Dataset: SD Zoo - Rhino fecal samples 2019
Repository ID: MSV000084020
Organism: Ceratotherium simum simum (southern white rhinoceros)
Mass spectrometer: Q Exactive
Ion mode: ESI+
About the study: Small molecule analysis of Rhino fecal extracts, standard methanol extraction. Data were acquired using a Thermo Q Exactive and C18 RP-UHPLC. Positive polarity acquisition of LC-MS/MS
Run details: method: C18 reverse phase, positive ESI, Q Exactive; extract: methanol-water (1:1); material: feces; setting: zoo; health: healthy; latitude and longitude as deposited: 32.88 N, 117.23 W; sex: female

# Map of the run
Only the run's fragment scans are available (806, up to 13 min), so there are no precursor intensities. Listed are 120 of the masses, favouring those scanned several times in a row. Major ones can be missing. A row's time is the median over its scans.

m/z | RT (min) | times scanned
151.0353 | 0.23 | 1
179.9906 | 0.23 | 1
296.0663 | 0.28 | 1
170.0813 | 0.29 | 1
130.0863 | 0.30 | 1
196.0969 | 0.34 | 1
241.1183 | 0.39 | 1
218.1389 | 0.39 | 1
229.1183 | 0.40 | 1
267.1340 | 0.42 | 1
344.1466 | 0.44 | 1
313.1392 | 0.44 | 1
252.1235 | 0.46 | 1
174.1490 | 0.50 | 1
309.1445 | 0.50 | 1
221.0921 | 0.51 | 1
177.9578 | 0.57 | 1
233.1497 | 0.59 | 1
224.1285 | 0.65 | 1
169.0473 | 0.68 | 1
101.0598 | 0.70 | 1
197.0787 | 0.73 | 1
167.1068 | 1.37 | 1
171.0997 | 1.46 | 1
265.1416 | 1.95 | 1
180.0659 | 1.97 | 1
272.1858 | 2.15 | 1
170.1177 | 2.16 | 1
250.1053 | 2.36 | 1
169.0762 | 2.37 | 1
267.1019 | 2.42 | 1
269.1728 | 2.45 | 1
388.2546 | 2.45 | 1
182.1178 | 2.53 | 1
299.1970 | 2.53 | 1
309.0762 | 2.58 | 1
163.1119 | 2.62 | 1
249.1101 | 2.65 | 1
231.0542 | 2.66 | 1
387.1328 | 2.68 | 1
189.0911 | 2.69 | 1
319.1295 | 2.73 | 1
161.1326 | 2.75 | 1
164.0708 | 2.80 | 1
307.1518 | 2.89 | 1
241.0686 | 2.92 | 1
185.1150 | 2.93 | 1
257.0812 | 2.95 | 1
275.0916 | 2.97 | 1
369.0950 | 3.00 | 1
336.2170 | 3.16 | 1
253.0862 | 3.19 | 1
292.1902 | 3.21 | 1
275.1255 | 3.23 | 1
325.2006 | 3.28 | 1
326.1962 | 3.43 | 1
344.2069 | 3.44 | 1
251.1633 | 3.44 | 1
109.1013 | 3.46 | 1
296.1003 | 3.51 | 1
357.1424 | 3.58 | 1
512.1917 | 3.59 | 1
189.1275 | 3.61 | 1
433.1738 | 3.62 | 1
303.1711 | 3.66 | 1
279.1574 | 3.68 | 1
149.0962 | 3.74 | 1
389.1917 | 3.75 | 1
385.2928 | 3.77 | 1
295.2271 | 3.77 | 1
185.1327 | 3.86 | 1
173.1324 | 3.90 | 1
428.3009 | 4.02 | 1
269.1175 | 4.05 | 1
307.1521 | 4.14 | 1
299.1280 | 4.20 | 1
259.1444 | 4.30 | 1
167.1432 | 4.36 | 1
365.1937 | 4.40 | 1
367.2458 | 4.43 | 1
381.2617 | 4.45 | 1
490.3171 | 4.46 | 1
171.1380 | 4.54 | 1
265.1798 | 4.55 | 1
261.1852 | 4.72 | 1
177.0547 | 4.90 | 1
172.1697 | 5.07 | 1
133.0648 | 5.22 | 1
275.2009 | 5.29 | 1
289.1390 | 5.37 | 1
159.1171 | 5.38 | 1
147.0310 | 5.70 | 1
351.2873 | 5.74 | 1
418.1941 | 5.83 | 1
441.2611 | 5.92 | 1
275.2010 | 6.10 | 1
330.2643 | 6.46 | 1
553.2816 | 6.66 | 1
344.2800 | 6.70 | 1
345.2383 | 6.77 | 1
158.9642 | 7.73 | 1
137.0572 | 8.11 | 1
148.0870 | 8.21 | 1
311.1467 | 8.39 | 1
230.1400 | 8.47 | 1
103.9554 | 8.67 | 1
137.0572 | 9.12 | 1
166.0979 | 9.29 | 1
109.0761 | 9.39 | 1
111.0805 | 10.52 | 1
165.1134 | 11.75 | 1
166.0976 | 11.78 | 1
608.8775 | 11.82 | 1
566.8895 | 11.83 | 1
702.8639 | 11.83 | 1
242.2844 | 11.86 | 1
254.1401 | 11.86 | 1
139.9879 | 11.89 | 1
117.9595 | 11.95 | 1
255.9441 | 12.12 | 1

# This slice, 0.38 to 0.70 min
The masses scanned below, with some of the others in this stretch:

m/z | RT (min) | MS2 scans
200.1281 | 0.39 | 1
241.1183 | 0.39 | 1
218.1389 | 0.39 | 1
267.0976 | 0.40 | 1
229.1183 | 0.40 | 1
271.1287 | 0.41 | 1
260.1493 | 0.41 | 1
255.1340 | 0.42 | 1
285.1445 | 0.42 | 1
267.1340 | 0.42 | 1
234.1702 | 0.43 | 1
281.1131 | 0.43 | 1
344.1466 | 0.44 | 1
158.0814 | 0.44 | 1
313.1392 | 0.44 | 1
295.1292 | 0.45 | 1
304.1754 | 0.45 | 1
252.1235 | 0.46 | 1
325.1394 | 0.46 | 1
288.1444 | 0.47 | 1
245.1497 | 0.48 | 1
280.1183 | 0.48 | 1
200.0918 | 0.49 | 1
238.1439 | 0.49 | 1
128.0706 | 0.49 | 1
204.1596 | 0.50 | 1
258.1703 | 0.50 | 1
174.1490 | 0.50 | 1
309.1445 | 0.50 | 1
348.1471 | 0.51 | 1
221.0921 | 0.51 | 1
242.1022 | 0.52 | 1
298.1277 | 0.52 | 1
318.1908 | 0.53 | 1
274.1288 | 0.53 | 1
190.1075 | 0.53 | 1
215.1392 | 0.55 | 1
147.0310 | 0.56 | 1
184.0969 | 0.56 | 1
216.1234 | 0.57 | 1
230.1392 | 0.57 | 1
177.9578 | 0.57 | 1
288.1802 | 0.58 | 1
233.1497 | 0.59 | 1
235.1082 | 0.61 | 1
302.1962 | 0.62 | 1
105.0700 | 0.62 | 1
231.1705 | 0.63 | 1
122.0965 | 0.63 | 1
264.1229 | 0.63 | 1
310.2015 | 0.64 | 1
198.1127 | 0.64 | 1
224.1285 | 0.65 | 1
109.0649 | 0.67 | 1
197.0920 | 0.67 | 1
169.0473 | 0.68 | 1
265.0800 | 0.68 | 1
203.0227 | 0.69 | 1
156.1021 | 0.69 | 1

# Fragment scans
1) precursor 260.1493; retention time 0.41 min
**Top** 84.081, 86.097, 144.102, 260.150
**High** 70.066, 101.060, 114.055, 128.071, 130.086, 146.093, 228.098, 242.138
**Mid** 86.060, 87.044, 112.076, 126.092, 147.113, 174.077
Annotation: Ion C12H22NO5+, likely [M+H]+ of C12H21NO5; structure open. Confidence 0.94. Class: Carboxylic acids and derivatives.
Peak assignments: 70.066 = C4H8N+ | 84.081 = C5H10N+ | 86.060 = C4H8NO+ | 86.097 = C5H12N+ | 87.044 = C4H7O2+ | 101.060 = C5H9O2+ | 112.076 = C6H10NO+ | 114.055 = C5H8NO2+ | 126.092 = C7H12NO+ | 128.071 = C6H10NO2+ | 130.086 = C6H12NO2+ | 144.102 = C7H14NO2+ | 174.077 = C7H12NO4+ loss of C5H10O | 260.150 = C12H22NO5+ precursor

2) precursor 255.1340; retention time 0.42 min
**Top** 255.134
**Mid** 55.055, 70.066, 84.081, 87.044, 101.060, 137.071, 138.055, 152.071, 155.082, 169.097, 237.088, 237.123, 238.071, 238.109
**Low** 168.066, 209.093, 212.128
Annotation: Tentative composition C12H19N2O4+. Confidence 0.81.
Peak assignments: 55.055 = C4H7+ | 70.066 = C4H8N+ | 84.081 = C5H10N+ | 87.044 = C4H7O2+ | 101.060 = C5H9O2+ | 137.071 = C7H9N2O+ | 138.055 = C7H8NO2+ | 152.071 = C8H10NO2+ | 155.082 = C7H11N2O2+ | 168.066 = C8H10NO3+ loss of C4H9NO | 169.097 = C8H13N2O2+ loss of C4H6O2 | 209.093 = C10H13N2O3+ loss of C2H6O | 212.128 = C11H18NO3+ loss of HNCO | 237.123 = C12H17N2O3+ loss of H2O | 238.109 = C12H16NO4+ loss of NH3 | 255.134 = C12H19N2O4+ precursor

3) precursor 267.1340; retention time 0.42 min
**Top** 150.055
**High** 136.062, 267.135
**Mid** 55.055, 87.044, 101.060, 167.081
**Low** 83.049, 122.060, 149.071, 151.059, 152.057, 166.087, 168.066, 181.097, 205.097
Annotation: The ion is C13H19N2O4+. Another ion of the same compound would help confirm this. Confidence 0.97.
Peak assignments: 55.055 = C4H7+ | 87.044 = C4H7O2+ | 101.060 = C5H9O2+ | 150.055 = C8H8NO2+ | 167.081 = C8H11N2O2+ | 168.066 = C8H10NO3+ loss of C5H9NO | 267.135 = C13H19N2O4+ precursor

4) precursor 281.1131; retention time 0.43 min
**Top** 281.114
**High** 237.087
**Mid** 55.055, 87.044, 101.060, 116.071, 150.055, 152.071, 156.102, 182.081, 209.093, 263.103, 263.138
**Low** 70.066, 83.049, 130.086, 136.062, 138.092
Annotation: The ion is C13H17N2O5+. Confidence 0.98.
Peak assignments: 55.055 = C4H7+ | 70.066 = C4H8N+ | 83.049 = C5H7O+ | 87.044 = C4H7O2+ | 101.060 = C5H9O2+ | 116.071 = C5H10NO2+ | 130.086 = C6H12NO2+ | 136.062 = C4H10NO4+ | 138.092 = C8H12NO+ | 150.055 = C8H8NO2+ | 152.071 = C8H10NO2+ | 156.102 = C8H14NO2+ | 182.081 = C9H12NO3+ loss of C4H5NO2 | 209.093 = C10H13N2O3+ loss of C3H4O2 | 237.087 = C11H13N2O4+ loss of C2H4O | 263.103 = C13H15N2O4+ loss of H2O | 281.114 = C13H17N2O5+ precursor

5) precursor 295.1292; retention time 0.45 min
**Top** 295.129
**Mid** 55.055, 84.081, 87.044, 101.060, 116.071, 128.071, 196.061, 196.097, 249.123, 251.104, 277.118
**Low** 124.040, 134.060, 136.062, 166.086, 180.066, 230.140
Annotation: The ion is C14H19N2O5+. Confidence 0.98.
Peak assignments: 55.055 = C4H7+ | 84.081 = C5H10N+ | 87.044 = C4H7O2+ | 101.060 = C5H9O2+ | 116.071 = C5H10NO2+ | 124.040 = C6H6NO2+ | 128.071 = C6H10NO2+ | 134.060 = C8H8NO+ | 166.086 = C9H12NO2+ | 180.066 = C9H10NO3+ | 196.061 = C9H10NO4+ loss of C5H9NO | 196.097 = C10H14NO3+ loss of C4H5NO2 | 249.123 = C13H17N2O3+ loss of CH2O2 | 251.104 = C12H15N2O4+ loss of C2H4O | 277.118 = C14H17N2O4+ loss of H2O | 295.129 = C14H19N2O5+ precursor

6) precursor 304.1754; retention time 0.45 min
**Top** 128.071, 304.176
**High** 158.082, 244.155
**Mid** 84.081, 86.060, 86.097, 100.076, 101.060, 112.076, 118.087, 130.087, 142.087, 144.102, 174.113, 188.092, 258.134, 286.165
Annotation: The ion is C14H26NO6+. Confidence 0.99.
Peak assignments: 84.081 = C5H10N+ | 86.060 = C4H8NO+ | 86.097 = C5H12N+ | 100.076 = C5H10NO+ | 101.060 = C5H9O2+ | 112.076 = C6H10NO+ | 118.087 = C5H12NO2+ | 128.071 = C6H10NO2+ | 130.087 = C6H12NO2+ | 142.087 = C7H12NO2+ | 144.102 = C7H14NO2+ | 158.082 = C7H12NO3+ | 174.113 = C8H16NO3+ | 188.092 = C8H14NO4+ | 244.155 = C12H22NO4+ loss of C2H4O2 | 258.134 = C12H20NO5+ loss of C2H6O | 286.165 = C14H24NO5+ loss of H2O | 304.176 = C14H26NO6+ precursor

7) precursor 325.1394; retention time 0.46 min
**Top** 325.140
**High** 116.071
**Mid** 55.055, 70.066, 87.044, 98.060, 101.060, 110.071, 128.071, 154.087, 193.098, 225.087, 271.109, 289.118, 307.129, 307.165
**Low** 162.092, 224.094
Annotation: Tentative composition C15H21N2O6+. Confidence 0.79.
Peak assignments: 55.055 = C4H7+ | 70.066 = C4H8N+ | 87.044 = C4H7O2+ | 98.060 = C5H8NO+ | 101.060 = C5H9O2+ | 116.071 = C5H10NO2+ | 128.071 = C6H10NO2+ | 154.087 = C8H12NO2+ | 162.092 = C10H12NO+ | 224.094 = C14H12N2O+• | 225.087 = C10H13N2O4+ | 271.109 = C15H15N2O3+ loss of 3 H2O | 289.118 = C15H17N2O4+ loss of 2 H2O | 307.129 = C15H19N2O5+ loss of H2O | 325.140 = C15H21N2O6+ precursor

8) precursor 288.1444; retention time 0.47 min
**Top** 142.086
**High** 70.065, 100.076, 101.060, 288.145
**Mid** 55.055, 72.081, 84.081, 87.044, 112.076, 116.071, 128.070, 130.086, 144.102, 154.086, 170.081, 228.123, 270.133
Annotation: Tentative composition C13H22NO6+. Another ion of the same compound would help confirm this. Confidence 0.81.
Peak assignments: 55.055 = C4H7+ | 70.065 = C4H8N+ | 72.081 = C4H10N+ | 84.081 = C5H10N+ | 87.044 = C4H7O2+ | 100.076 = C5H10NO+ | 101.060 = C5H9O2+ | 112.076 = C6H10NO+ | 116.071 = C5H10NO2+ | 128.070 = C6H10NO2+ | 130.086 = C6H12NO2+ | 142.086 = C7H12NO2+ | 144.102 = C7H14NO2+ | 154.086 = C8H12NO2+ | 170.081 = C8H12NO3+ | 228.123 = C11H18NO4+ loss of C2H4O2 | 270.133 = C13H20NO5+ loss of H2O | 288.145 = C13H22NO6+ precursor

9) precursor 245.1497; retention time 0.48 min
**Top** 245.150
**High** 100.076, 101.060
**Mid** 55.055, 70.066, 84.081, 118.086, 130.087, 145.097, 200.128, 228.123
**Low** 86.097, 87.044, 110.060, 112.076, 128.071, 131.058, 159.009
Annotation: The ion is C11H21N2O4+. Confidence 1.00. Class: Carboxylic acids and derivatives.
Peak assignments: 55.055 = C4H7+ | 70.066 = C4H8N+ | 84.081 = C5H10N+ | 86.097 = C5H12N+ | 87.044 = C4H7O2+ | 100.076 = C5H10NO+ | 101.060 = C5H9O2+ | 110.060 = C6H8NO+ | 112.076 = C6H10NO+ | 118.086 = C5H12NO2+ | 128.071 = C6H10NO2+ | 130.087 = C6H12NO2+ | 145.097 = C6H13N2O2+ | 200.128 = C10H18NO3+ loss of CH3NO | 228.123 = C11H18NO4+ loss of NH3 | 245.150 = C11H21N2O4+ precursor

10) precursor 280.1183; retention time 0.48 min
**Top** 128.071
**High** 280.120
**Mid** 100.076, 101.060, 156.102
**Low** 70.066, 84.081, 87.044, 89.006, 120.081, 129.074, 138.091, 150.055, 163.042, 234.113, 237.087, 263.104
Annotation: The ion is C14H18NO5+. Confidence 0.98.
Peak assignments: 70.066 = C4H8N+ | 100.076 = C5H10NO+ | 101.060 = C5H9O2+ | 128.071 = C6H10NO2+ | 156.102 = C8H14NO2+ | 280.120 = C14H18NO5+ precursor

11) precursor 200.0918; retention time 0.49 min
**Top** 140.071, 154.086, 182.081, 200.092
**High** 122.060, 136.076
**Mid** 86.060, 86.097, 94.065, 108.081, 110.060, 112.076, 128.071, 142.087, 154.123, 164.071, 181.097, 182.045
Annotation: The ion is C9H14NO4+. Confidence 1.00.
Peak assignments: 86.060 = C4H8NO+ | 86.097 = C5H12N+ | 94.065 = C6H8N+ | 108.081 = C7H10N+ loss of C2H4O4 | 110.060 = C6H8NO+ loss of C3H6O3 | 112.076 = C6H10NO+ loss of C3H4O3 | 122.060 = C7H8NO+ loss of C2H6O3 | 128.071 = C6H10NO2+ loss of C3H4O2 | 136.076 = C8H10NO+ loss of CH2O2 + H2O | 140.071 = C7H10NO2+ loss of C2H4O2 | 142.087 = C7H12NO2+ loss of C2H2O2 | 154.086 = C8H12NO2+ loss of CH2O2 | 164.071 = C9H10NO2+ loss of 2 H2O | 182.081 = C9H12NO3+ loss of H2O | 200.092 = C9H14NO4+ precursor

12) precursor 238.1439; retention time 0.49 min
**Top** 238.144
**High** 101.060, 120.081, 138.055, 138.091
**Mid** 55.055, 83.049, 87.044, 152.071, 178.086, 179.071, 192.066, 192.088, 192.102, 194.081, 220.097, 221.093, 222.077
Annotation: The ion is C13H20NO3+. Confidence 0.98.
Peak assignments: 55.055 = C4H7+ | 83.049 = C5H7O+ | 87.044 = C4H7O2+ | 101.060 = C5H9O2+ | 120.081 = C8H10N+ | 138.055 = C7H8NO2+ | 138.091 = C8H12NO+ | 152.071 = C8H10NO2+ loss of C5H10O | 178.086 = C10H12NO2+ loss of C3H8O | 179.071 = C10H11O3+ loss of C3H9N | 192.102 = C11H14NO2+ loss of C2H6O | 194.081 = C10H12NO3+ loss of C3H8 | 238.144 = C13H20NO3+ precursor
Chance of each structure for C13H19NO3 [M+H]+: 7-Angelylretronecine, CC=C(C)C(=O)OC1CCN2CC=C(CO)C12: 0.07 | CC=C(C)C(=O)OCC1=CCC2CCC(O)N12: 0.04 | something else: 0.89

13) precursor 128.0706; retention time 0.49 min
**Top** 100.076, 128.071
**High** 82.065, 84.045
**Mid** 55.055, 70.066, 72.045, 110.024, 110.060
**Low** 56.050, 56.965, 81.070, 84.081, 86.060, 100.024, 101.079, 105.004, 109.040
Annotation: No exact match. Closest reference: 3-hydroxybutyroyl GABA, CC(O)CC(=O)NCCCC(=O)O ([M+H-H2O]+ 172.0968), shifted by -44.0262 (-C2H4O). Ion formula C6H10NO2+. The link is tentative.
Peak assignments: 55.055 = C4H7+ loss of C2H3NO2 | 56.050 = C3H6N+ loss of C3H4O2 | 82.065 = C5H8N+ loss of CH2O2 | 84.045 = C4H6NO+ loss of C2H4O | 84.081 = C5H10N+ loss of CO2 | 100.076 = C5H10NO+ loss of CO | 128.071 = C6H10NO2+ precursor

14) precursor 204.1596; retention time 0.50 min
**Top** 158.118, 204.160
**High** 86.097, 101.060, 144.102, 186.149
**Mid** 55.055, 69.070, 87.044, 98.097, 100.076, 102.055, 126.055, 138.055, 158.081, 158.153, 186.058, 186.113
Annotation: Ion C10H22NO3+, likely [M+H]+ of C10H21NO3; structure open. Confidence 0.95.
Peak assignments: 55.055 = C4H7+ | 69.070 = C5H9+ | 86.097 = C5H12N+ | 87.044 = C4H7O2+ | 98.097 = C6H12N+ | 100.076 = C5H10NO+ | 101.060 = C5H9O2+ | 102.055 = C4H8NO2+ | 144.102 = C7H14NO2+ loss of C3H8O | 158.118 = C8H16NO2+ loss of C2H6O | 158.153 = C9H20NO+ loss of CH2O2 | 186.149 = C10H20NO2+ loss of H2O | 204.160 = C10H22NO3+ precursor

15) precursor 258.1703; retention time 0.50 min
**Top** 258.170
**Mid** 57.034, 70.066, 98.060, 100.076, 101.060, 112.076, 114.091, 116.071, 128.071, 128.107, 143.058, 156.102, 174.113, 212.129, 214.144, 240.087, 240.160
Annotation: The ion is C13H24NO4+. Confidence 0.93.
Peak assignments: 57.034 = C3H5O+ | 70.066 = C4H8N+ | 98.060 = C5H8NO+ | 100.076 = C5H10NO+ | 101.060 = C5H9O2+ | 112.076 = C6H10NO+ | 114.091 = C6H12NO+ | 116.071 = C5H10NO2+ | 128.071 = C6H10NO2+ | 128.107 = C7H14NO+ | 156.102 = C8H14NO2+ | 174.113 = C8H16NO3+ loss of C5H8O | 212.129 = C11H18NO3+ loss of C2H6O | 214.144 = C11H20NO3+ loss of C2H4O | 240.160 = C13H22NO3+ loss of H2O | 258.170 = C13H24NO4+ precursor

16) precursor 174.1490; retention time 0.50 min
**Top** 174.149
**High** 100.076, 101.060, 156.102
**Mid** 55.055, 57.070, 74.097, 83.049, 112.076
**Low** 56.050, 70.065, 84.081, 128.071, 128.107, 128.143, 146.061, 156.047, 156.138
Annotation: Ion C9H20NO2+, likely [M+H]+ of C9H19NO2; structure open. Confidence 0.94.
Peak assignments: 55.055 = C4H7+ | 56.050 = C3H6N+ | 57.070 = C4H9+ | 70.065 = C4H8N+ | 74.097 = C4H12N+ | 83.049 = C5H7O+ | 84.081 = C5H10N+ loss of C4H10O2 | 100.076 = C5H10NO+ loss of C4H10O | 101.060 = C5H9O2+ loss of C4H11N | 112.076 = C6H10NO+ | 128.107 = C7H14NO+ loss of C2H6O | 128.143 = C8H18N+ loss of CH2O2 | 156.138 = C9H18NO+ loss of H2O | 174.149 = C9H20NO2+ precursor

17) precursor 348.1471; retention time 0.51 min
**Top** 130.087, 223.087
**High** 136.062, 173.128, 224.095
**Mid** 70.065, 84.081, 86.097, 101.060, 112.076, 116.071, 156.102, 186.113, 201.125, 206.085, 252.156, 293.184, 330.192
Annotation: Small ions: 156.102 C8H14NO2+, 136.062 C5H6N5+, 130.087 C6H12NO2+, 116.071 C5H10NO2+, 112.076 C6H10NO+, 101.060 C5H9O2+, 86.097 C5H12N+, 84.081 C5H10N+, 70.065 C4H8N+. No formula scored well. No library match.

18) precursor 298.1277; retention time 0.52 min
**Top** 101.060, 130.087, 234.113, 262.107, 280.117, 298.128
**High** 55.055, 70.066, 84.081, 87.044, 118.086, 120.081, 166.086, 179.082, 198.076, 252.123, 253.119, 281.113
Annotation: Tentative composition C14H20NO6+. Another ion of the same compound would help confirm this. Confidence 0.81.
Peak assignments: 55.055 = C4H7+ | 70.066 = C4H8N+ | 84.081 = C5H10N+ | 87.044 = C4H7O2+ | 101.060 = C5H9O2+ | 118.086 = C5H12NO2+ | 120.081 = C8H10N+ | 130.087 = C6H12NO2+ | 166.086 = C9H12NO2+ | 198.076 = C9H12NO4+ | 234.113 = C13H16NO3+ loss of CH2O2 + H2O | 252.123 = C13H18NO4+ loss of CH2O2 | 262.107 = C14H16NO4+ loss of 2 H2O | 280.117 = C14H18NO5+ loss of H2O | 298.128 = C14H20NO6+ precursor

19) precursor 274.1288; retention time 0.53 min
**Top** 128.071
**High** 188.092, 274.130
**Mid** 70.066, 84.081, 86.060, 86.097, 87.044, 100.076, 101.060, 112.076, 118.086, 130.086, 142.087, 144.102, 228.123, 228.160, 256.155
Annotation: The ion is C12H20NO6+. Confidence 0.99.
Peak assignments: 70.066 = C4H8N+ | 84.081 = C5H10N+ | 86.060 = C4H8NO+ | 86.097 = C5H12N+ | 87.044 = C4H7O2+ | 100.076 = C5H10NO+ | 101.060 = C5H9O2+ | 112.076 = C6H10NO+ | 118.086 = C5H12NO2+ | 128.071 = C6H10NO2+ | 130.086 = C6H12NO2+ | 142.087 = C7H12NO2+ | 144.102 = C7H14NO2+ | 188.092 = C8H14NO4+ loss of C4H6O2 | 228.123 = C11H18NO4+ loss of CH2O2 | 274.130 = C12H20NO6+ precursor

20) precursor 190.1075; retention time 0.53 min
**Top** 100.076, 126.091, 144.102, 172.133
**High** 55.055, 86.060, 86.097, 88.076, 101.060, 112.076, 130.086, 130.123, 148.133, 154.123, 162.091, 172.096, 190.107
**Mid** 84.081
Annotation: The ion is C8H16NO4+. Confidence 1.00.
Peak assignments: 55.055 = C4H7+ | 84.081 = C5H10N+ | 86.060 = C4H8NO+ | 86.097 = C5H12N+ | 88.076 = C4H10NO+ | 100.076 = C5H10NO+ loss of C3H6O3 | 101.060 = C5H9O2+ loss of C3H7NO2 | 112.076 = C6H10NO+ loss of C2H6O3 | 126.091 = C7H12NO+ loss of CH2O2 + H2O | 130.086 = C6H12NO2+ loss of C2H4O2 | 144.102 = C7H14NO2+ loss of CH2O2 | 172.096 = C8H14NO3+ loss of H2O | 190.107 = C8H16NO4+ precursor

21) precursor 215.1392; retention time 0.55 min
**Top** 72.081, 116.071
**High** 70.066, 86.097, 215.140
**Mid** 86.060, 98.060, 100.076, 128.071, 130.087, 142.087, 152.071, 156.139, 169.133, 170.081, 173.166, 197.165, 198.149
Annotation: The ion is C10H19N2O3+. Confidence 1.00. Class: Carboxylic acids and derivatives.
Peak assignments: 70.066 = C4H8N+ | 72.081 = C4H10N+ | 86.060 = C4H8NO+ | 86.097 = C5H12N+ | 98.060 = C5H8NO+ | 100.076 = C5H10NO+ | 116.071 = C5H10NO2+ loss of C5H9NO | 128.071 = C6H10NO2+ loss of C4H9NO | 130.087 = C6H12NO2+ loss of C4H7NO | 142.087 = C7H12NO2+ loss of C3H7NO | 152.071 = C8H10NO2+ | 156.139 = C9H18NO+ loss of CHNO2 | 169.133 = C9H17N2O+ loss of CH2O2 | 170.081 = C8H12NO3+ loss of C2H7N | 215.140 = C10H19N2O3+ precursor

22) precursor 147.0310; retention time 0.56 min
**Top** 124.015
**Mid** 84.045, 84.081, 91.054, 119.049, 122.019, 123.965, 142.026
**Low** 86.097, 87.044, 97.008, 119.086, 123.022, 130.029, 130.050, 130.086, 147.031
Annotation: Small ions: 84.045 C4H6NO+. No formula scored well. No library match.

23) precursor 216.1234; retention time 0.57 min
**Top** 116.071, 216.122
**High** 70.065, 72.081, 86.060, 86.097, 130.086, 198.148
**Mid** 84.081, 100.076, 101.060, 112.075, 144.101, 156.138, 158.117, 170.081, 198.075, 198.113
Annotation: Ion C10H18NO4+, likely [M+H]+ of C10H17NO4; structure open. Confidence 0.97.
Peak assignments: 70.065 = C4H8N+ | 72.081 = C4H10N+ | 84.081 = C5H10N+ | 86.060 = C4H8NO+ | 86.097 = C5H12N+ | 100.076 = C5H10NO+ | 101.060 = C5H9O2+ | 112.075 = C6H10NO+ | 116.071 = C5H10NO2+ | 130.086 = C6H12NO2+ loss of C4H6O2 | 158.117 = C8H16NO2+ loss of C2H2O2 | 170.081 = C8H12NO3+ loss of C2H6O | 198.113 = C10H16NO3+ loss of H2O | 216.122 = C10H18NO4+ precursor
Chance of each structure for C10H17NO4 [M+H]+: 1-(2-hydroxy-3-methylbutanoyl)pyrrolidine-2-carboxylic acid, CC(C)C(O)C(=O)N1CCCC1C(=O)O: 0.14 | CC(O)C(C)C(=O)N1CCCC1C(=O)O (in silico): 0.05 | 3-hydroxypentanoyl proline, CCC(O)CC(=O)N1CCCC1C(=O)O (in silico): 0.05 | 3-methyl-2-(4-oxopentanoylamino)butanoic acid, CC(=O)CCC(=O)NC(C(=O)O)C(C)C: 0.04 | something else: 0.72

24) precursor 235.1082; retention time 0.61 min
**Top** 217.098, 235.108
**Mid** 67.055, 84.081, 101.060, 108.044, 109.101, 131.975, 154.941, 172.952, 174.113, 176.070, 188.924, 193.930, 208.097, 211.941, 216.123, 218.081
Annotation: Tentative composition C12H15N2O3+. Confidence 0.63.
Peak assignments: 67.055 = C5H7+ | 84.081 = C5H10N+ | 101.060 = C5H9O2+ | 108.044 = C6H6NO+ | 109.101 = C8H13+ | 176.070 = C10H10NO2+ loss of C2H5NO | 208.097 = C11H14NO3+ loss of HCN | 217.098 = C12H13N2O2+ loss of H2O | 218.081 = C12H12NO3+ loss of NH3 | 235.108 = C12H15N2O3+ precursor

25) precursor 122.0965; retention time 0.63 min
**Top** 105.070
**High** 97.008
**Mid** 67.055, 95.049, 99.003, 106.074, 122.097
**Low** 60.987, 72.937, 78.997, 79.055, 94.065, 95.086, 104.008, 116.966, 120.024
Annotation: The ion is C8H12N+. Confidence 1.00. Class: Benzene and substituted derivatives.
Peak assignments: 67.055 = C5H7+ loss of C3H5N | 105.070 = C8H9+ loss of NH3 | 122.097 = C8H12N+ precursor

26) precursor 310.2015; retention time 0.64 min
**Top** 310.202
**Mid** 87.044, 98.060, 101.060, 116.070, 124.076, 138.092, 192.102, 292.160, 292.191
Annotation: The ion is C17H28NO4+. Confidence 0.97.
Peak assignments: 87.044 = C4H7O2+ | 98.060 = C5H8NO+ | 101.060 = C5H9O2+ | 116.070 = C5H10NO2+ | 124.076 = C7H10NO+ | 138.092 = C8H12NO+ | 192.102 = C11H14NO2+ | 292.191 = C17H26NO3+ loss of H2O | 310.202 = C17H28NO4+ precursor
Chance of each structure for C17H27NO4 [M+H]+: Cyclizidine C, CC(C=CC1CC1)=CC1C(O)C(C)(O)C2C(O)C(O)CCN12: 0.47 | something else: 0.53

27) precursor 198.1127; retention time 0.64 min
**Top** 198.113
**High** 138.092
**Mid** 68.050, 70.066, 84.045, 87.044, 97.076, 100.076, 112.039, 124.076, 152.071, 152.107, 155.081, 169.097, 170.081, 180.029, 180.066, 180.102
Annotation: The ion is C10H16NO3+. Confidence 0.99.
Peak assignments: 68.050 = C4H6N+ | 70.066 = C4H8N+ | 84.045 = C4H6NO+ | 87.044 = C4H7O2+ | 100.076 = C5H10NO+ loss of C5H6O2 | 112.039 = C5H6NO2+ loss of C5H10O | 124.076 = C7H10NO+ loss of C3H6O2 | 138.092 = C8H12NO+ loss of C2H4O2 | 152.071 = C8H10NO2+ loss of C2H6O | 152.107 = C9H14NO+ loss of CH2O2 | 170.081 = C8H12NO3+ loss of C2H4 | 180.102 = C10H14NO2+ loss of H2O | 198.113 = C10H16NO3+ precursor
Chance of each structure for C10H15NO3 [M+H]+: Mutanocyclin, CC(=O)C1=C(O)C(CC(C)C)NC1=O: 0.11 | 3-ethyl-2-pentan-3-ylidene-1,3-oxazolidine-4,5-dione, CCC(CC)=C1OC(=O)C(=O)N1CC: 0.03 | something else: 0.86

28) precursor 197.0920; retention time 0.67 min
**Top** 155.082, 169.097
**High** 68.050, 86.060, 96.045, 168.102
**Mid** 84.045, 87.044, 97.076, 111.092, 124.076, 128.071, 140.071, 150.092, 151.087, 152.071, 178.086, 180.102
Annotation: The ion is C9H13N2O3+. Confidence 0.93.
Peak assignments: 68.050 = C4H6N+ | 84.045 = C4H6NO+ | 86.060 = C4H8NO+ | 87.044 = C4H7O2+ | 96.045 = C5H6NO+ | 97.076 = C5H9N2+ | 111.092 = C6H11N2+ loss of C3H2O3 | 124.076 = C7H10NO+ loss of C2H3NO2 | 128.071 = C6H10NO2+ loss of C3H3NO | 140.071 = C7H10NO2+ loss of C2H3NO | 151.087 = C8H11N2O+ loss of CH2O2 | 152.071 = C8H10NO2+ loss of CH3NO | 155.082 = C7H11N2O2+ loss of C2H2O | 169.097 = C8H13N2O2+ loss of CO

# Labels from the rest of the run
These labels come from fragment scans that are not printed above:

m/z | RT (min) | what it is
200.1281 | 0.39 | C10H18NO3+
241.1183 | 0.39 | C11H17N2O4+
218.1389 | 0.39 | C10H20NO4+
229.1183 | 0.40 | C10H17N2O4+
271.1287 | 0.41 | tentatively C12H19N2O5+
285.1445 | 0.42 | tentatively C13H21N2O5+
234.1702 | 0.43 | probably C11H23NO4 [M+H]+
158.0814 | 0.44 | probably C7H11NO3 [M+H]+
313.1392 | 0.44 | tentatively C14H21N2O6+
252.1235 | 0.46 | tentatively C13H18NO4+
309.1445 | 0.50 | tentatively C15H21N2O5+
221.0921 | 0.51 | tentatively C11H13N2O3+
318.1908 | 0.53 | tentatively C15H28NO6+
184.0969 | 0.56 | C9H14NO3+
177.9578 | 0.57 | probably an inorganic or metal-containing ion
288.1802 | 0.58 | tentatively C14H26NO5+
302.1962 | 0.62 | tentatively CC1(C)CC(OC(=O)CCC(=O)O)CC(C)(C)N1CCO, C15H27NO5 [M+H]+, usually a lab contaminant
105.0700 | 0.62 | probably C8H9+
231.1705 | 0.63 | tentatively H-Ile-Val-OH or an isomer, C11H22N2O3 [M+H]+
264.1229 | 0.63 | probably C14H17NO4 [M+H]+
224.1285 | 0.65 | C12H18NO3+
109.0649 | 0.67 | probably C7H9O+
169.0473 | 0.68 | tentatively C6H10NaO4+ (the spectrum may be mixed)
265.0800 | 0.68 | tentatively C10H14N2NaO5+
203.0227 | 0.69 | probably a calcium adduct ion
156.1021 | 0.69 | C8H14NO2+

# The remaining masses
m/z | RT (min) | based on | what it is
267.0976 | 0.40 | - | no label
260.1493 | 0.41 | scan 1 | probably C12H21NO5 [M+H]+
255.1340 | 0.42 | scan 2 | tentatively C12H19N2O4+
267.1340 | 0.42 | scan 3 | probably C13H19N2O4+
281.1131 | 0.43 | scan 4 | C13H17N2O5+
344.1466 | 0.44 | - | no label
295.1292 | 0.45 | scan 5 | C14H19N2O5+
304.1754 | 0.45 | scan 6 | C14H26NO6+
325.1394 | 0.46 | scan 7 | tentatively C15H21N2O6+
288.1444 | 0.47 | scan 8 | tentatively C13H22NO6+
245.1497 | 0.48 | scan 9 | C11H21N2O4+
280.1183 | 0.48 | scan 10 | C14H18NO5+
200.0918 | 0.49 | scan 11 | C9H14NO4+
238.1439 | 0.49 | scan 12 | C13H20NO3+
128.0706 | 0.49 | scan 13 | C6H10NO2+
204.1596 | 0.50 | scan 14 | probably C10H21NO3 [M+H]+
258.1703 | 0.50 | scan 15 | C13H24NO4+
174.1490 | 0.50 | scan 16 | probably C9H19NO2 [M+H]+
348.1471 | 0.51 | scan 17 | no label
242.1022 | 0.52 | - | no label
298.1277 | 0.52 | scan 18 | tentatively C14H20NO6+
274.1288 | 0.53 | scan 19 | C12H20NO6+
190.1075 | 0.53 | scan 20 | C8H16NO4+
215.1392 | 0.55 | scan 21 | C10H19N2O3+
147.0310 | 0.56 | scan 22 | no label
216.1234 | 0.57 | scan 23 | probably C10H17NO4 [M+H]+
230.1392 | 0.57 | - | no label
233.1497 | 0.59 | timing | probably [M+NH4]+ of the molecule that gives 216.1234 (C10H17NO4)
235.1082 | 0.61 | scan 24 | tentatively C12H15N2O3+
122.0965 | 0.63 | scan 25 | C8H12N+
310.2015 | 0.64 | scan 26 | C17H28NO4+
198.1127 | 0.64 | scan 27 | C10H16NO3+
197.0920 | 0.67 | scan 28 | C9H13N2O3+

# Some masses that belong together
- At 0.57 min, 2 masses probably come from one molecule, C10H17NO4: 216.1234 [M+H]+ and 233.1497 [M+NH4]+.